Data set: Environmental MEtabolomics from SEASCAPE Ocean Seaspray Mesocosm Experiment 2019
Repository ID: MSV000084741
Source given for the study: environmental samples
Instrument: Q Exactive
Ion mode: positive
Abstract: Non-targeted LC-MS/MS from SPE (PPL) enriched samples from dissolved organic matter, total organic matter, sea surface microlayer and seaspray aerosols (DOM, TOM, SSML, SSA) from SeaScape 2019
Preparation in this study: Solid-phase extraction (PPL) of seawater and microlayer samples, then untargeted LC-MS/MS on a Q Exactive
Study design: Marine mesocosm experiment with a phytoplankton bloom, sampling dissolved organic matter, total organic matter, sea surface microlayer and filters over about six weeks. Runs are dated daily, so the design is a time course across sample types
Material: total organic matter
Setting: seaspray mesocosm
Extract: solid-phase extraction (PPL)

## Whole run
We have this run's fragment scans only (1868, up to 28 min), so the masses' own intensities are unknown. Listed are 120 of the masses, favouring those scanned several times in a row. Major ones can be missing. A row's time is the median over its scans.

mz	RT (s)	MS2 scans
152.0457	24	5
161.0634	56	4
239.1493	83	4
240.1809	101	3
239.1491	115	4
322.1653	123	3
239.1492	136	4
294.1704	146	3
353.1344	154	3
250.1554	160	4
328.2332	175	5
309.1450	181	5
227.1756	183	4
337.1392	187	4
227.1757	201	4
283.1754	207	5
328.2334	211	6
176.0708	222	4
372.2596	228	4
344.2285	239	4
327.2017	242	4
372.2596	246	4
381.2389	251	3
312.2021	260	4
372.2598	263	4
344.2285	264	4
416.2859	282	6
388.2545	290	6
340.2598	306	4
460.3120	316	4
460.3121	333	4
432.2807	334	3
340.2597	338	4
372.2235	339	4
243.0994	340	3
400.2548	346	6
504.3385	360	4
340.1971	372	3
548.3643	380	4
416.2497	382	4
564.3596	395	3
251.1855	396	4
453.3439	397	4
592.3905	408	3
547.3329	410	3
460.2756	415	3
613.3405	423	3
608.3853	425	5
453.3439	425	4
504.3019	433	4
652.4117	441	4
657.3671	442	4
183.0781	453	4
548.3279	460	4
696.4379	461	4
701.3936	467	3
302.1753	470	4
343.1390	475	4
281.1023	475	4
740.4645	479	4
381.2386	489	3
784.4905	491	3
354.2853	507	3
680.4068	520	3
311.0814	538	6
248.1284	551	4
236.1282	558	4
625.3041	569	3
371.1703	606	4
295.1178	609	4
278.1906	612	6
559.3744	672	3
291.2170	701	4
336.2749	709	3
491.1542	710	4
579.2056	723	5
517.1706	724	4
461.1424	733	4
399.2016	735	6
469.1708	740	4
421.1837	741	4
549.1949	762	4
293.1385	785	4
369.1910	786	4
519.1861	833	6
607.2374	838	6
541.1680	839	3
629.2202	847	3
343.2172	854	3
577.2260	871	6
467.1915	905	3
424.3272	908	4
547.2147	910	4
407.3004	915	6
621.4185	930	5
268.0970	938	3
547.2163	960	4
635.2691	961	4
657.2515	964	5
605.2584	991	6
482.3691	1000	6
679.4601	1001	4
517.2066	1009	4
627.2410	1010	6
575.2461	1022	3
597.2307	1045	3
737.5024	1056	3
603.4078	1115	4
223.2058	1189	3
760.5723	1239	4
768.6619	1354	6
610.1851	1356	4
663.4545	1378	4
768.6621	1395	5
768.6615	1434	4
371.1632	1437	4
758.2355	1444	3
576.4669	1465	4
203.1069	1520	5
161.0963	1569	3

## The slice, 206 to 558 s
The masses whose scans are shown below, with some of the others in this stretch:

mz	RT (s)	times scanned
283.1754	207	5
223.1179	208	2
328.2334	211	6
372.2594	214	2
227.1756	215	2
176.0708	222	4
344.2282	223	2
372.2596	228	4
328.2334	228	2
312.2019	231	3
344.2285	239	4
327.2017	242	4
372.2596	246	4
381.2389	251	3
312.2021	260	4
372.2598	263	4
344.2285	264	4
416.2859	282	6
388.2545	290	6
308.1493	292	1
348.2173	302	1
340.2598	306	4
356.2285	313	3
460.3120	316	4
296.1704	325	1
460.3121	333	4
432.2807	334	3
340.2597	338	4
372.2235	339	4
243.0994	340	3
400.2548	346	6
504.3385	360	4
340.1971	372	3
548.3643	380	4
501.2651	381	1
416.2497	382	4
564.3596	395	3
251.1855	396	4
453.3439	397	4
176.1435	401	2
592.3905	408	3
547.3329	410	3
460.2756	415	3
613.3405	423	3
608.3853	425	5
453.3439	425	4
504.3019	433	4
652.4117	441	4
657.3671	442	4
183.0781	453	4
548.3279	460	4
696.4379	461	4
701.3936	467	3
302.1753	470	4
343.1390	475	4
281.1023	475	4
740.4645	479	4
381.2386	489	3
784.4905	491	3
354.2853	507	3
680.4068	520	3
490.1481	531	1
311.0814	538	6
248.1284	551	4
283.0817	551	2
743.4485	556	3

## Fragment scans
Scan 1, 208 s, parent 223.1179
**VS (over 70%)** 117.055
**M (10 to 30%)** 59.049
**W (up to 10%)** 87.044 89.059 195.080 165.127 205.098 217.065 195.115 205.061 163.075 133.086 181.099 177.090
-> Likely formula C9H18O6 ([M+H]+, ion C9H19O6+).
Peaks: 59.049 = C3H7O+ | 87.044 = C4H7O2+ | 89.059 = C4H9O2+ | 117.055 = C5H9O3+
Ranked candidates for C9H18O6 [M+H]+: 2-[2-(2-hydroxyethoxy)ethoxy]ethyl 2-methoxyacetate, COCC(=O)OCCOCCOCCO 18% | methyl 2-[2-[2-(2-hydroxyethoxy)ethoxy]ethoxy]acetate, COC(=O)COCCOCCOCCO 11% | none of these 71%

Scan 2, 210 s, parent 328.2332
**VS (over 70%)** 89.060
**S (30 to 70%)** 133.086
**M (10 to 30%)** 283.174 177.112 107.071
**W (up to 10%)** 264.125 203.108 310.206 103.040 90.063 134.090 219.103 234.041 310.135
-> Likely formula C14H30O7 ([M+NH4]+, ion C14H34NO7+). Likely class: Organooxygen compounds.
Peaks: 89.060 = C4H9O2+ | 103.040 = C4H7O3+ | 107.071 = C4H11O3+ | 133.086 = C6H13O3+ | 177.112 = C8H17O4+
Ranked candidates for C14H30O7 [M+NH4]+: CCOCCOCCOCCOCCOCCOCCO 48% | CCC(O)COCCOCCOCCOCCOCCO 3% | none of these 49%

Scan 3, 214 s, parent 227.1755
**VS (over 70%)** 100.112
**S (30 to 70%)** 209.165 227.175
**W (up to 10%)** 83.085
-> Ion formula C12H23N2O2+; adduct and structure open.
Peaks: 100.112 = C6H14N+ | 209.165 = C12H21N2O+ loss of H2O | 227.175 = C12H23N2O2+ (precursor)

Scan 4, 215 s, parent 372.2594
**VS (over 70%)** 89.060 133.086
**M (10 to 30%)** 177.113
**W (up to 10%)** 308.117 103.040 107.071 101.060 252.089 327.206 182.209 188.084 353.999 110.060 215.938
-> Likely formula C16H34O8 ([M+NH4]+, ion C16H38NO8+). Likely class: Organooxygen compounds.
Peaks: 89.060 = C4H9O2+ | 101.060 = C5H9O2+ | 103.040 = C4H7O3+ | 107.071 = C4H11O3+ | 133.086 = C6H13O3+ | 177.113 = C8H17O4+

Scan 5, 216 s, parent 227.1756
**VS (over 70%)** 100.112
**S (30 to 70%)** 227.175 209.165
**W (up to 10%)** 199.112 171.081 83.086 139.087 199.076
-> Ion formula C12H23N2O2+; adduct and structure open.
Peaks: 100.112 = C6H14N+ | 209.165 = C12H21N2O+ loss of H2O | 227.175 = C12H23N2O2+ (precursor)

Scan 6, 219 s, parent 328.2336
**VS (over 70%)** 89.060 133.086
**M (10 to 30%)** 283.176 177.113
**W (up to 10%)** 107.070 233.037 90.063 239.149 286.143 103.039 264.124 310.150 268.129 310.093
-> Likely formula C14H30O7 ([M+NH4]+, ion C14H34NO7+). Likely class: Organooxygen compounds.
Peaks: 89.060 = C4H9O2+ | 103.039 = C4H7O3+ | 107.070 = C4H11O3+ | 133.086 = C6H13O3+ | 177.113 = C8H17O4+ | 239.149 = C10H23O6+ loss of C4H11NO
Ranked candidates for C14H30O7 [M+NH4]+: CCOCCOCCOCCOCCOCCOCCO 48% | CCC(O)COCCOCCOCCOCCOCCO 3% | none of these 49%

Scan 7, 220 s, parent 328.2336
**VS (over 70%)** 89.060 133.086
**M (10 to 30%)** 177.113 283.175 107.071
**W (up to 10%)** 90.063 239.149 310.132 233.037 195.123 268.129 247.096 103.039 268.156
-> Likely formula C14H30O7 ([M+NH4]+, ion C14H34NO7+). Likely class: Organooxygen compounds.
Peaks: 89.060 = C4H9O2+ | 107.071 = C4H11O3+ | 133.086 = C6H13O3+ | 177.113 = C8H17O4+ | 195.123 = C8H19O5+ | 239.149 = C10H23O6+ loss of C4H11NO | 283.175 = C12H27O7+ loss of C2H7N
Ranked candidates for C14H30O7 [M+NH4]+: CCOCCOCCOCCOCCOCCOCCO 48% | CCC(O)COCCOCCOCCOCCOCCO 3% | none of these 49%

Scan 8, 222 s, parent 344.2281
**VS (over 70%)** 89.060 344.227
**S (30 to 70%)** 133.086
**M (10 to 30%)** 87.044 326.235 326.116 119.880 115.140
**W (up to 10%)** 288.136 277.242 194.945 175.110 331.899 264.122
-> heptaethylene glycol, OCCOCCOCCOCCOCCOCCOCCO; C14H30O8, [M+NH4]+. No standard was run. Likely class: Organooxygen compounds.
Peaks: 87.044 = C4H7O2+ | 89.060 = C4H9O2+ | 133.086 = C6H13O3+ | 344.227 = C14H34NO8+ (precursor)
Ranked candidates for C14H30O8 [M+NH4]+: heptaethylene glycol, OCCOCCOCCOCCOCCOCCOCCO 93% | none of these 7%

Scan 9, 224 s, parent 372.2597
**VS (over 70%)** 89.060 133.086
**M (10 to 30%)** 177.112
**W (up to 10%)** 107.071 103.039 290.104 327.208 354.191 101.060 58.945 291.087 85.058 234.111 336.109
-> Likely formula C16H34O8 ([M+NH4]+, ion C16H38NO8+).
Peaks: 89.060 = C4H9O2+ | 103.039 = C4H7O3+ | 107.071 = C4H11O3+ | 133.086 = C6H13O3+ | 177.112 = C8H17O4+

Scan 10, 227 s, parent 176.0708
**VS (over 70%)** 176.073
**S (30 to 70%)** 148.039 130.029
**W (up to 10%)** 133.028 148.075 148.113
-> Ion formula C10H10NO2+; adduct and structure open.
Peaks: 133.028 = C8H5O2+ loss of C2H5N | 148.039 = C8H6NO2+ loss of C2H4 | 148.075 = C9H10NO+ loss of CO | 176.073 = C10H10NO2+ (precursor)

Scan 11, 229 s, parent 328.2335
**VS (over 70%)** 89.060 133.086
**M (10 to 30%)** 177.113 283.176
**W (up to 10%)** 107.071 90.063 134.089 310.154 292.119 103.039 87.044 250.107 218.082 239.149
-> Likely formula C14H30O7 ([M+NH4]+, ion C14H34NO7+). Likely class: Organooxygen compounds.
Peaks: 87.044 = C4H7O2+ | 89.060 = C4H9O2+ | 103.039 = C4H7O3+ | 107.071 = C4H11O3+ | 133.086 = C6H13O3+ | 177.113 = C8H17O4+ | 283.176 = C12H27O7+ loss of C2H7N
Ranked candidates for C14H30O7 [M+NH4]+: CCOCCOCCOCCOCCOCCOCCO 48% | CCC(O)COCCOCCOCCOCCOCCO 3% | none of these 49%

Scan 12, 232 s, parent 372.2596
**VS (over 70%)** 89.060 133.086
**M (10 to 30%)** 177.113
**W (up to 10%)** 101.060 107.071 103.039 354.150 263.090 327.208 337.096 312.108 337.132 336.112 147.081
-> Likely formula C16H34O8 ([M+NH4]+, ion C16H38NO8+). Likely class: Organooxygen compounds.
Peaks: 89.060 = C4H9O2+ | 101.060 = C5H9O2+ | 103.039 = C4H7O3+ | 107.071 = C4H11O3+ | 133.086 = C6H13O3+ | 177.113 = C8H17O4+

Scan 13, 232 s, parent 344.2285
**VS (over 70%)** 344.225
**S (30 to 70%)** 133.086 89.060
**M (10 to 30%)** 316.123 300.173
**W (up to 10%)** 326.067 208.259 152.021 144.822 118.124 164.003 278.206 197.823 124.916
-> heptaethylene glycol, OCCOCCOCCOCCOCCOCCOCCO; C14H30O8, [M+NH4]+. No standard was run. Likely class: Organooxygen compounds.
Peaks: 89.060 = C4H9O2+ | 133.086 = C6H13O3+ | 344.225 = C14H34NO8+ (precursor)
Ranked candidates for C14H30O8 [M+NH4]+: heptaethylene glycol, OCCOCCOCCOCCOCCOCCOCCO 90% | none of these 10%

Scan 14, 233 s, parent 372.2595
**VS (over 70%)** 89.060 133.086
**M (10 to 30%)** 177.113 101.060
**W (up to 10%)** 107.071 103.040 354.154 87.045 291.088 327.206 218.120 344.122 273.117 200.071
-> Likely formula C16H34O8 ([M+NH4]+, ion C16H38NO8+). Likely class: Organooxygen compounds.
Peaks: 87.045 = C4H7O2+ | 89.060 = C4H9O2+ | 101.060 = C5H9O2+ | 103.040 = C4H7O3+ | 107.071 = C4H11O3+ | 133.086 = C6H13O3+ | 177.113 = C8H17O4+

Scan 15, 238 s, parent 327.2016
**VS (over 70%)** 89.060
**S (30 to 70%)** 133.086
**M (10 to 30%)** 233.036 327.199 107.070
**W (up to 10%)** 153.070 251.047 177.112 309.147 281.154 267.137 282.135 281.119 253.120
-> Elutes with scan 13, and the two masses fit one molecule, C14H30O8, as [M+NH4]+ there and [M+H]+ here. heptaethylene glycol, OCCOCCOCCOCCOCCOCCOCCO; C14H30O8, [M+H]+. No standard was run. Likely class: Organooxygen compounds.
Peaks: 89.060 = C4H9O2+ | 107.070 = C4H11O3+ | 133.086 = C6H13O3+ | 153.070 = C12H9+ | 177.112 = C8H17O4+ | 327.199 = C14H31O8+ (precursor)
Ranked candidates for C14H30O8 [M+H]+: heptaethylene glycol, OCCOCCOCCOCCOCCOCCOCCO 92% | none of these 8%

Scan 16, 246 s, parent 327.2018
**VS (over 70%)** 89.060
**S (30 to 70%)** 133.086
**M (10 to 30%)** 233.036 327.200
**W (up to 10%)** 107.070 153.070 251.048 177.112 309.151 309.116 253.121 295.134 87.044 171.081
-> This mass peaks at the same time as that of scan 13, and the two masses fit one molecule, C14H30O8, as [M+NH4]+ there and [M+H]+ here. heptaethylene glycol, OCCOCCOCCOCCOCCOCCOCCO; C14H30O8, [M+H]+. No standard was run. Likely class: Organooxygen compounds.
Peaks: 89.060 = C4H9O2+ | 107.070 = C4H11O3+ | 133.086 = C6H13O3+ | 153.070 = C12H9+ | 177.112 = C8H17O4+ | 327.200 = C14H31O8+ (precursor)
Ranked candidates for C14H30O8 [M+H]+: heptaethylene glycol, OCCOCCOCCOCCOCCOCCOCCO 91% | none of these 9%

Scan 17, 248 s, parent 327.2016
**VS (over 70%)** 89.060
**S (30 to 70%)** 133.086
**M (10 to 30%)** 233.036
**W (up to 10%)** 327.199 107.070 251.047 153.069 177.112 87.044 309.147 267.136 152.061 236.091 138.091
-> This mass peaks at the same time as that of scan 13, and together they fit one molecule, C14H30O8, as [M+NH4]+ there and [M+H]+ here. heptaethylene glycol, OCCOCCOCCOCCOCCOCCOCCO; C14H30O8, [M+H]+. No standard was run. Likely class: Organooxygen compounds.
Peaks: 89.060 = C4H9O2+ | 107.070 = C4H11O3+ | 133.086 = C6H13O3+ | 153.069 = C12H9+ | 327.199 = C14H31O8+ (precursor)
Ranked candidates for C14H30O8 [M+H]+: heptaethylene glycol, OCCOCCOCCOCCOCCOCCOCCO 91% | none of these 9%

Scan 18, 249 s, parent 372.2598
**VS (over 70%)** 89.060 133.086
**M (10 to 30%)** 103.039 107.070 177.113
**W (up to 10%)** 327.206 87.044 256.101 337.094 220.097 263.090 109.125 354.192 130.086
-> Likely formula C16H34O8 ([M+NH4]+, ion C16H38NO8+).
Peaks: 87.044 = C4H7O2+ | 89.060 = C4H9O2+ | 103.039 = C4H7O3+ | 107.070 = C4H11O3+ | 133.086 = C6H13O3+ | 177.113 = C8H17O4+
Ranked candidates for C16H34O8 [M+NH4]+: CCOCCOCCOCCOCCOCCOCCOCCO 12% | none of these 88%

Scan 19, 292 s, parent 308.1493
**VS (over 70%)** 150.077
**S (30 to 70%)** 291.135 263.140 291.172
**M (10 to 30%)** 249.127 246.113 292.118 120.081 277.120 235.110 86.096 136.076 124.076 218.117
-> Reads as calcium adduct ion (CaC11H25N4O2Na+).

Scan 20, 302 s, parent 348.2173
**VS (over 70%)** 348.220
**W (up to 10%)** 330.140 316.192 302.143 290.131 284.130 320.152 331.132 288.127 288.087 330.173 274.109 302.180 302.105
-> Losses from the precursor: CH4O to 316.192. Formula: undetermined. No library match.

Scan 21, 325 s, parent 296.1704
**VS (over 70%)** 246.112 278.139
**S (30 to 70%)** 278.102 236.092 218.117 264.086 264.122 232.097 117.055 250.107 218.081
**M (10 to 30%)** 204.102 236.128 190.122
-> Fragments with one fitting formula: 117.055 C5H9O3+. Formula: undetermined. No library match.

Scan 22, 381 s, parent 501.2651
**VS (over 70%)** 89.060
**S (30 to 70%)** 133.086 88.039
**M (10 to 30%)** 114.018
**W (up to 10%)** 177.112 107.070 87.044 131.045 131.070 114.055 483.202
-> Fragments with one fitting formula: 133.086 C6H13O3+, 114.018 C4H4NO3+, 107.070 C4H11O3+, 89.060 C4H9O2+, 88.039 C3H6NO2+, 87.044 C4H7O2+. Commonly read as 133.086 (polyethylene glycol unit), 89.060 (polyethylene glycol unit), though other structures fit. Ranked ion formulas (unconfirmed): C20H41N2O12+, score 0.24. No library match.

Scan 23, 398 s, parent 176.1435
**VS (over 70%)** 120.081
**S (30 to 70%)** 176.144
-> Ion formula C12H18N+; adduct and structure open. This scan alone may not settle the call.
Peaks: 120.081 = C8H10N+ loss of C4H8 | 176.144 = C12H18N+ (precursor)

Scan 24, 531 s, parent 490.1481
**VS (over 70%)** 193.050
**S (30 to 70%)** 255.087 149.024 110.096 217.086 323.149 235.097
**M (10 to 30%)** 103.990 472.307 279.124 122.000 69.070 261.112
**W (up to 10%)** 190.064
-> Fragments with one fitting formula: 110.096 C7H12N+, 69.070 C5H9+. Ranked ion formulas (unconfirmed): C20H29NO11P+, score 0.33; C25H25NNaO8+, score 0.19. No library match.

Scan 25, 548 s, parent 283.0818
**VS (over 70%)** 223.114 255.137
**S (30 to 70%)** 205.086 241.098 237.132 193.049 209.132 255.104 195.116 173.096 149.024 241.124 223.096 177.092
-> Ion formula C13H15O7+; adduct and structure open. This scan alone may not settle the call.

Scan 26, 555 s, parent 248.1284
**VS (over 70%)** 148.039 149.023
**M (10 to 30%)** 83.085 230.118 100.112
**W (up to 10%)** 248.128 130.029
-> Likely 2-(cyclohexylcarbamoyl)benzoic acid, O=C(O)c1ccccc1C(=O)NC1CCCCC1 (C14H17NO3, [M+H]+). Likely class: Benzene and substituted derivatives.
Peaks: 83.085 = C6H11+ | 100.112 = C6H14N+ | 148.039 = C8H6NO2+ | 149.023 = C8H5O3+ loss of C6H13N | 230.118 = C14H16NO2+ loss of H2O | 248.128 = C14H18NO3+ (precursor)
Ranked candidates for C14H17NO3 [M+H]+: 2-(cyclohexylcarbamoyl)benzoic acid, O=C(O)c1ccccc1C(=O)NC1CCCCC1 76% | none of these 24%

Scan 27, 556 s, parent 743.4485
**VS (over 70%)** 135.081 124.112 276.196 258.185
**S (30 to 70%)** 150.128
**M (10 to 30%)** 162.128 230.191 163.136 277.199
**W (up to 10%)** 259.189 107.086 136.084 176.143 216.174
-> Fragments with one fitting formula: 162.128 C11H16N+, 150.128 C10H16N+, 135.081 C9H11O+, 124.112 C8H14N+, 107.086 C8H11+. Ranked ion formulas (unconfirmed): C41H63N2O10+, score 0.20. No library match.

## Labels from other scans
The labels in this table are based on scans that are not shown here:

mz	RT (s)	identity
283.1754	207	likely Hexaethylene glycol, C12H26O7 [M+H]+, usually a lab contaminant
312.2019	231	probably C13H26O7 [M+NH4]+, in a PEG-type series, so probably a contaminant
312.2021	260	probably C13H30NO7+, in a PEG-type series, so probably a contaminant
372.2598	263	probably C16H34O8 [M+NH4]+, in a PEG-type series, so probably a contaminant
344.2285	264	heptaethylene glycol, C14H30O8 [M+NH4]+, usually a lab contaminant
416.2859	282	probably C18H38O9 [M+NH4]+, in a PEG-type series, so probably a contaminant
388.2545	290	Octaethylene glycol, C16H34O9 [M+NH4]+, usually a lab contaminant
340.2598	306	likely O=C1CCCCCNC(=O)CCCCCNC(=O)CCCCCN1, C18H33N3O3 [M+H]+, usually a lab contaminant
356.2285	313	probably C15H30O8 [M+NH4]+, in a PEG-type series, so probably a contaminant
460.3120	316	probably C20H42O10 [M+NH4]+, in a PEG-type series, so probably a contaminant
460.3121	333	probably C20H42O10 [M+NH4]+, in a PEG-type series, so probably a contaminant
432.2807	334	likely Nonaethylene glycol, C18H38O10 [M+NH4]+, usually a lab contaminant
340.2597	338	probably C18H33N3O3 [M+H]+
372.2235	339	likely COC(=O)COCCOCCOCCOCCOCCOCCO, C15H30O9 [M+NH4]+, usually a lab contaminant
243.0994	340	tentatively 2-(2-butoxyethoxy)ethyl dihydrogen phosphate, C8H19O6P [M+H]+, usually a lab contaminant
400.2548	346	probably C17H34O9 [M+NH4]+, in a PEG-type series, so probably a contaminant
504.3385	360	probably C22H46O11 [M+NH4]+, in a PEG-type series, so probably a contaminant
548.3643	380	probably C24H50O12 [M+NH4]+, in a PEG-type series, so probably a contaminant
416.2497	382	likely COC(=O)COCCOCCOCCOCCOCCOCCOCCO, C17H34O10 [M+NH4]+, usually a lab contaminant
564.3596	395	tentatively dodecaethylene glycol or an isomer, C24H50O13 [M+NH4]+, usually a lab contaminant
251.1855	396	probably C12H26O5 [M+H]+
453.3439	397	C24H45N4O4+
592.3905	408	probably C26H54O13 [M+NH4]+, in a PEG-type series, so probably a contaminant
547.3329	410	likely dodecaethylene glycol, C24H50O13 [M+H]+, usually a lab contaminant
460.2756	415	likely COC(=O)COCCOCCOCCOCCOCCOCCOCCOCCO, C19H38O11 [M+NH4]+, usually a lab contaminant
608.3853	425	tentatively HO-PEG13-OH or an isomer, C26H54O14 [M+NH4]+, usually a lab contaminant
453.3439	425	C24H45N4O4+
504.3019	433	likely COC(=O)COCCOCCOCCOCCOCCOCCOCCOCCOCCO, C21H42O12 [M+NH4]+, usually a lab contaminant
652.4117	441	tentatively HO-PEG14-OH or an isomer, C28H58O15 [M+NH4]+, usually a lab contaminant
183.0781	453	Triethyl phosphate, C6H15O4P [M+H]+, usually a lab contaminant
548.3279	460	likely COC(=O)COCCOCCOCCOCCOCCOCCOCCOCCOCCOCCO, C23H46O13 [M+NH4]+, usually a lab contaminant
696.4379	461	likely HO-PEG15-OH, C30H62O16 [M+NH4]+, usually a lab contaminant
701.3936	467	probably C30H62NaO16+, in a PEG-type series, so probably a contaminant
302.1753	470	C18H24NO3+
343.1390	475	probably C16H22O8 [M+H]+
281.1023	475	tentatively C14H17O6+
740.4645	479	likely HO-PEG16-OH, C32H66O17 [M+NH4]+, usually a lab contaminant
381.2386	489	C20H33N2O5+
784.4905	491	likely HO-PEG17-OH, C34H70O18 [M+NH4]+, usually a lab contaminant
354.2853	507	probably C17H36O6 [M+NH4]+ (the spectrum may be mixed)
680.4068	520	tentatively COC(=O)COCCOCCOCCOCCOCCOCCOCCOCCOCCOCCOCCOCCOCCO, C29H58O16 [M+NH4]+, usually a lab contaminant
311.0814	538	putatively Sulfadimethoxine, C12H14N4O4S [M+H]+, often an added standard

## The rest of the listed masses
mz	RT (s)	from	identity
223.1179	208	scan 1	probably C9H18O6 [M+H]+
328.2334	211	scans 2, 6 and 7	probably C14H30O7 [M+NH4]+, in a PEG-type series, so probably a contaminant
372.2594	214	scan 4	probably C16H34O8 [M+NH4]+, in a PEG-type series, so probably a contaminant
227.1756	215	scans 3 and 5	C12H23N2O2+
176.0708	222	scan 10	C10H10NO2+
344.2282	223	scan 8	heptaethylene glycol, C14H30O8 [M+NH4]+, usually a lab contaminant
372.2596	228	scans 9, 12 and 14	probably C16H34O8 [M+NH4]+, in a PEG-type series, so probably a contaminant
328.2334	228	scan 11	probably C14H30O7 [M+NH4]+, in a PEG-type series, so probably a contaminant
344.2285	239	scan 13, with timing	probably [M+NH4]+ of the molecule that gives 327.2017 (heptaethylene glycol), usually a lab contaminant
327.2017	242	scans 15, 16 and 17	heptaethylene glycol, C14H30O8 [M+H]+, usually a lab contaminant
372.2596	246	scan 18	probably C16H34O8 [M+NH4]+, in a PEG-type series, so probably a contaminant
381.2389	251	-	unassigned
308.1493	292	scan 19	probably a calcium adduct ion
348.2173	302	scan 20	unassigned
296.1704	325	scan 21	unassigned
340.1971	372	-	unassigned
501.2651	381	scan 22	unassigned
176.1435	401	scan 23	probably C12H18N+
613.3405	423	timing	probably [M+Na]+ of the molecule that gives 608.3853 (tentatively HO-PEG13-OH or an isomer), usually a lab contaminant
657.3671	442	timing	probably [M+Na]+ of the molecule that gives 652.4117 (tentatively HO-PEG14-OH or an isomer), usually a lab contaminant
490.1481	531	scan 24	unassigned
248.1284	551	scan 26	likely 2-(cyclohexylcarbamoyl)benzoic acid, C14H17NO3 [M+H]+
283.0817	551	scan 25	probably C13H15O7+
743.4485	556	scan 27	unassigned

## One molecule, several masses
- At 242 s, 2 masses probably come from one molecule, heptaethylene glycol (C14H30O8), usually a lab contaminant: 327.2017 [M+H]+ and 344.2285 [M+NH4]+.
- At 425 s, 2 masses probably come from one molecule, tentatively HO-PEG13-OH or an isomer (C26H54O14), usually a lab contaminant: 608.3853 [M+NH4]+ and 613.3405 [M+Na]+.
- At 441 s, 2 masses probably come from one molecule, tentatively HO-PEG14-OH or an isomer (C28H58O15), usually a lab contaminant: 652.4117 [M+NH4]+ and 657.3671 [M+Na]+.